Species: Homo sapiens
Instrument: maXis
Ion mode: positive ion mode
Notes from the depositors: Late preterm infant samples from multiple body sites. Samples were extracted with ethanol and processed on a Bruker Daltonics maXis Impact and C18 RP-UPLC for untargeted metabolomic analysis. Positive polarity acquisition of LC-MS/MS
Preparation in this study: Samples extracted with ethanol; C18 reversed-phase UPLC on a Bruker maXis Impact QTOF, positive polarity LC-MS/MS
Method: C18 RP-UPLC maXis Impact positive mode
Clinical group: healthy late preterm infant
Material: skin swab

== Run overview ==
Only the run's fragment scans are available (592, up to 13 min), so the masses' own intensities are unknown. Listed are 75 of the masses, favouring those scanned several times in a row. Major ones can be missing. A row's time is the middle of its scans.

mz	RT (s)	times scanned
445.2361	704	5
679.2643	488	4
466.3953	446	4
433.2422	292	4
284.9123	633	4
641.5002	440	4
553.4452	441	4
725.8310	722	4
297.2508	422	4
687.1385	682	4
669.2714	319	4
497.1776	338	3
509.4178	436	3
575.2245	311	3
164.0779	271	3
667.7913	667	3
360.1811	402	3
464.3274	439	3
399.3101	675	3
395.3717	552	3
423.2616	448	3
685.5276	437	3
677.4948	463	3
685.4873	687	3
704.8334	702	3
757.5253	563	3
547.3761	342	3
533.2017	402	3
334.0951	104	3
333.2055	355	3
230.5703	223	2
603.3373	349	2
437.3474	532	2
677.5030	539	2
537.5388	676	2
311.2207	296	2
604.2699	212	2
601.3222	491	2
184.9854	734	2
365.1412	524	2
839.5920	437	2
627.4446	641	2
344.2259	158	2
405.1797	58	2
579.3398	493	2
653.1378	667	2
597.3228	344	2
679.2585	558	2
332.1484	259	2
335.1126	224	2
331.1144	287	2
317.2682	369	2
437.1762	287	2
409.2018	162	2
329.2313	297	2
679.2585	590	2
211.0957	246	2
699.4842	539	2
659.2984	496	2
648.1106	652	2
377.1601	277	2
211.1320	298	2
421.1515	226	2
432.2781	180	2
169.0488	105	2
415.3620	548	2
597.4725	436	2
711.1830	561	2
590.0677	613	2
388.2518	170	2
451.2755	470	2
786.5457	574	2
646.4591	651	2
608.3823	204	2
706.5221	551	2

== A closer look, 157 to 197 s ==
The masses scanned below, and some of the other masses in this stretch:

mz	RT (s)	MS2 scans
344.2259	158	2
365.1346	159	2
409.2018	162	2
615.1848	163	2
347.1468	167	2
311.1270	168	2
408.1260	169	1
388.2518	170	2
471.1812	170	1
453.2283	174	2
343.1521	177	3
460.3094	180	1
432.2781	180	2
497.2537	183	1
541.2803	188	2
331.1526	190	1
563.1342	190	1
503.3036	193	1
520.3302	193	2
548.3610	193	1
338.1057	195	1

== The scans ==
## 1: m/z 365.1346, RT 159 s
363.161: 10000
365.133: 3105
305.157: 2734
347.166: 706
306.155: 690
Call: Best ion formula, uncertain: C20H22NaO5+. Another ion of the same compound would help confirm this. Much of the strong signal is not assigned to this ion.

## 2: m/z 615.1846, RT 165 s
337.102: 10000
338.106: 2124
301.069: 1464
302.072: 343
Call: Candidate ion formulas, none certain: C34H31O11+ 0.14.

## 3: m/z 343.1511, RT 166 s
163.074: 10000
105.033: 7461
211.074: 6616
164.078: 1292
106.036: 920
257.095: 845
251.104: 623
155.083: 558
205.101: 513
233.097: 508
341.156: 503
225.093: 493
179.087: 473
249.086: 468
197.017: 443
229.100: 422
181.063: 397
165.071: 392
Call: [M+H]+ of C20H22O5; best candidate, uncertain: Di(propylene glycol) dibenzoate, CC(COCC(C)OC(=O)c1ccccc1)OC(=O)c1ccccc1. Class: Benzene and substituted derivatives.
Annotated peaks: m/z 105.033 C7H5O+; m/z 163.074 C10H11O2+ (C10H12O3 lost); m/z 179.087 C14H11+ (C6H12O5 lost); m/z 205.101 C16H13+ (C4H10O5 lost); m/z 211.074 C14H11O2+ (C6H12O3 lost); m/z 225.093 C15H13O2+ (C5H10O3 lost); m/z 229.100 C18H13+; m/z 233.097 C17H13O+; m/z 257.095 C19H13O+
Chance of each structure for C20H22O5 [M+H]+: Di(propylene glycol) dibenzoate, CC(COCC(C)OC(=O)c1ccccc1)OC(=O)c1ccccc1, p=0.57; 2-(2-benzoyloxypropoxy)propyl benzoate, CC(COC(=O)c1ccccc1)OCC(C)OC(=O)c1ccccc1, p=0.11; 3-(3-benzoyloxypropoxy)propyl benzoate, O=C(OCCCOCCCOC(=O)c1ccccc1)c1ccccc1, p=0.10; 2-(1-benzoyloxypropan-2-yloxy)propyl benzoate, CC(COC(=O)c1ccccc1)OC(C)COC(=O)c1ccccc1, p=0.09; something else, p=0.13

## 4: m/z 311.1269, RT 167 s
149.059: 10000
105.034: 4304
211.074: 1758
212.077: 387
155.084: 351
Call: Best ion formula, uncertain: C19H19O4+.
Annotated peaks: m/z 105.034 C7H5O+; m/z 149.059 C9H9O2+ (C10H10O2 lost); m/z 211.074 C14H11O2+ (C5H8O2 lost)

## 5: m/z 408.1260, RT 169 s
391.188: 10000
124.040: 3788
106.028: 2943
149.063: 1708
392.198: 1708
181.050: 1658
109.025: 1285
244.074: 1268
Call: Ion C19H22NO9+, likely [M+H]+ of C19H21NO9; structure open.

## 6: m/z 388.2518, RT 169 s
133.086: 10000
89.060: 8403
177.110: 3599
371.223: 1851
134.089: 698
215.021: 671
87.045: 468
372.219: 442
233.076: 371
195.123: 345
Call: Likely Octaethylene glycol, OCCOCCOCCOCCOCCOCCOCCOCCO (C16H34O9, [M+NH4]+). Class: Organooxygen compounds.
Annotated peaks: m/z 87.045 C4H7O2+; m/z 89.060 C4H9O2+ (*CCOCCO); m/z 133.086 C6H13O3+ (*CCOCCOCCO); m/z 372.219 C15H34NO9+ (CH4 lost)
Chance of each structure for C16H34O9 [M+NH4]+: Octaethylene glycol, OCCOCCOCCOCCOCCOCCOCCOCCO, p=0.89; something else, p=0.11

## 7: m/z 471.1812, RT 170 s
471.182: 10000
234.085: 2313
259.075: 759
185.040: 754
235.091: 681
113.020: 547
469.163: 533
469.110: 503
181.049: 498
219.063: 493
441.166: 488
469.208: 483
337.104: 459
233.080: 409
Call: Ion C20H32NaO11+, likely [M+Na]+ of C20H32O11; structure open. A better scan would help confirm this.
Annotated peaks: m/z 113.020 C3H6NaO3+; m/z 471.182 precursor
Chance of each structure for C20H32O11 [M+Na]+: COc1cc(OC(CO)COC2OC(CO)C(O)C(O)C2O)c(OC)cc1CCCO, p=0.25; COc1cc(CCCO)cc(OC)c1OC(CO)COC1OC(CO)C(O)C(O)C1O (in silico), p=0.11; something else, p=0.64

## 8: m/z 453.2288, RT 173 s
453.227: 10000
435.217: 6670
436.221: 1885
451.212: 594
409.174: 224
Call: Ion C19H34N4NaO7+, likely [M+Na]+ of C19H34N4O7; structure open. Another ion of the same compound would help confirm this.
Annotated peaks: m/z 435.217 C19H32N4NaO6+ (H2O lost)

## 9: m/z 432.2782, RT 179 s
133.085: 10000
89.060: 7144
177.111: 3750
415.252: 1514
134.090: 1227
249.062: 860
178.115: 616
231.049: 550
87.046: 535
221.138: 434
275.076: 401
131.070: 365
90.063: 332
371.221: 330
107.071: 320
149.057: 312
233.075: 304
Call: Likely Nonaethylene glycol, OCCOCCOCCOCCOCCOCCOCCOCCOCCO (C18H38O10, [M+NH4]+). Class: Organooxygen compounds.
Annotated peaks: m/z 87.046 C4H7O2+; m/z 89.060 C4H9O2+ (*CCOCCO); m/z 133.085 C6H13O3+ (*CCOCCOCCO); m/z 177.111 C8H17O4+ (*CCOCCOCCOCCO); m/z 221.138 C10H21O5+ (*CCOCCOCCOCCOCCO); m/z 415.252 C18H39O10+ (NH3 lost)
Chance of each structure for C18H38O10 [M+NH4]+: Nonaethylene glycol, OCCOCCOCCOCCOCCOCCOCCOCCOCCO, p=0.86; something else, p=0.14

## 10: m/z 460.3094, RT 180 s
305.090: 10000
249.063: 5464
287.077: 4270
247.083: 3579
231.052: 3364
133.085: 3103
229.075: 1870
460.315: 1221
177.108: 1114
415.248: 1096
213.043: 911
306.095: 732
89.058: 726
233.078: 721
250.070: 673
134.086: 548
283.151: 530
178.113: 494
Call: Best ion formula, uncertain: C20H46NO10+. A better scan would help confirm this.

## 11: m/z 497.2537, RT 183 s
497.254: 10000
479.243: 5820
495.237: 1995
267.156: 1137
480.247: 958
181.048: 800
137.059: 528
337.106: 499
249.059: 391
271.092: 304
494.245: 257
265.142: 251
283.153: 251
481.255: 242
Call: Candidate ion formulas, none certain: C24H37N2O9+ 0.09. Precursor loses H2O to 479.243.

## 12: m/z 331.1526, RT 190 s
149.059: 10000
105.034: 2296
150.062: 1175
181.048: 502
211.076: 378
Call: Ion C19H23O5+, likely [M+H]+ of C19H22O5; structure open. A better scan would help confirm this.
Annotated peaks: m/z 105.034 C7H5O+; m/z 149.059 C9H9O2+ (C10H14O3 lost); m/z 181.048 C9H9O4+ (C10H14O lost)

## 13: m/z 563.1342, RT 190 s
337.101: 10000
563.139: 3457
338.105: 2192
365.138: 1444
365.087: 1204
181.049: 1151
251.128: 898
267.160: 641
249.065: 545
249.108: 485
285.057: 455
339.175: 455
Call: Tentatively COc1cc(C(=O)OCC2OC(Oc3c(OC)cc(C(=O)O)cc3OC)C(O)C(O)C2O)cc(OC)c1O or a related isomer (C24H28O14, [M+Na]+). Class: Tannins.
Annotated peaks: m/z 249.108 C12H18NaO4+; m/z 337.101 C9H21O13+; m/z 563.139 precursor
Chance of each structure for C24H28O14 [M+Na]+: COc1cc(C(=O)OCC2OC(Oc3c(OC)cc(C(=O)O)cc3OC)C(O)C(O)C2O)cc(OC)c1O, p=0.24; COc1cc(C(=O)OCC2OC(OC(=O)c3cc(OC)c(O)c(OC)c3)C(O)C(O)C2O)cc(OC)c1O, p=0.22; something else, p=0.54

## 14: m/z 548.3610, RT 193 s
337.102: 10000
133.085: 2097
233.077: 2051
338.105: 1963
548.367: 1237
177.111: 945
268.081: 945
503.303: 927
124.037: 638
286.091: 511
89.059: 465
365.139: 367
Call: Best ion formula, uncertain: C24H54NO12+. A better scan would help confirm this. Much of the strong signal is not assigned to this ion.

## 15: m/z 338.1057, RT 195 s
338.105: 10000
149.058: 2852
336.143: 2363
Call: [M+Na]+ of C18H18O5; best candidate, uncertain: Diethylene glycol dibenzoate, O=C(OCCOCCOC(=O)c1ccccc1)c1ccccc1. What was isolated is the M+1 isotope of that ion.

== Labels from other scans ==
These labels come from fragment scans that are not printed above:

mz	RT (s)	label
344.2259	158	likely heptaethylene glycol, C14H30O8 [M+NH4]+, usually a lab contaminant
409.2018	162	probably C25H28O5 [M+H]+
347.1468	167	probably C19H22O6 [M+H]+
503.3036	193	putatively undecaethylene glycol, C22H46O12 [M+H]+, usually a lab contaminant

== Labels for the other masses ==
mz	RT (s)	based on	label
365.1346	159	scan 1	tentatively C20H22NaO5+ (the spectrum may be mixed)
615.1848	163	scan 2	not assigned
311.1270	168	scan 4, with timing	probably [M+H-2H2O]+ of the molecule that gives 347.1468 (C19H22O6)
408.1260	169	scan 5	probably C19H21NO9 [M+H]+
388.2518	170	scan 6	likely Octaethylene glycol, C16H34O9 [M+NH4]+, usually a lab contaminant
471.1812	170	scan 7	probably C20H32O11 [M+Na]+
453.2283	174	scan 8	probably C19H34N4O7 [M+Na]+
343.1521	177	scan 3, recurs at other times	tentatively Di(propylene glycol) dibenzoate, C20H22O5 [M+H]+, usually a lab contaminant (perhaps background, or a peak's tail)
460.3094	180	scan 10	tentatively C20H46NO10+
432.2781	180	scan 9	likely Nonaethylene glycol, C18H38O10 [M+NH4]+, usually a lab contaminant
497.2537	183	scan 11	not assigned
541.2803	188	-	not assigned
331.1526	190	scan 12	probably C19H22O5 [M+H]+
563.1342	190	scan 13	tentatively COc1cc(C(=O)OCC2OC(Oc3c(OC)cc(C(=O)O)cc3OC)C(O)C(O)C2O)cc(OC)c1O or an isomer, C24H28O14 [M+Na]+
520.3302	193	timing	probably [M+NH4]+ of the molecule that gives 503.3036 (putatively undecaethylene glycol), usually a lab contaminant
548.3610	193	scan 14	tentatively C24H54NO12+ (the spectrum may be mixed)
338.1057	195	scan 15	perhaps an isotope peak of C18H18NaO5+

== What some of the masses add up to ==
- At 167 s, 2 masses probably come from one molecule, C19H22O6: 347.1468 [M+H]+ and 311.1270 [M+H-2H2O]+.
- At 193 s, 2 masses probably come from one molecule, putatively undecaethylene glycol (C22H46O12), usually a lab contaminant: 503.3036 [M+H]+ and 520.3302 [M+NH4]+.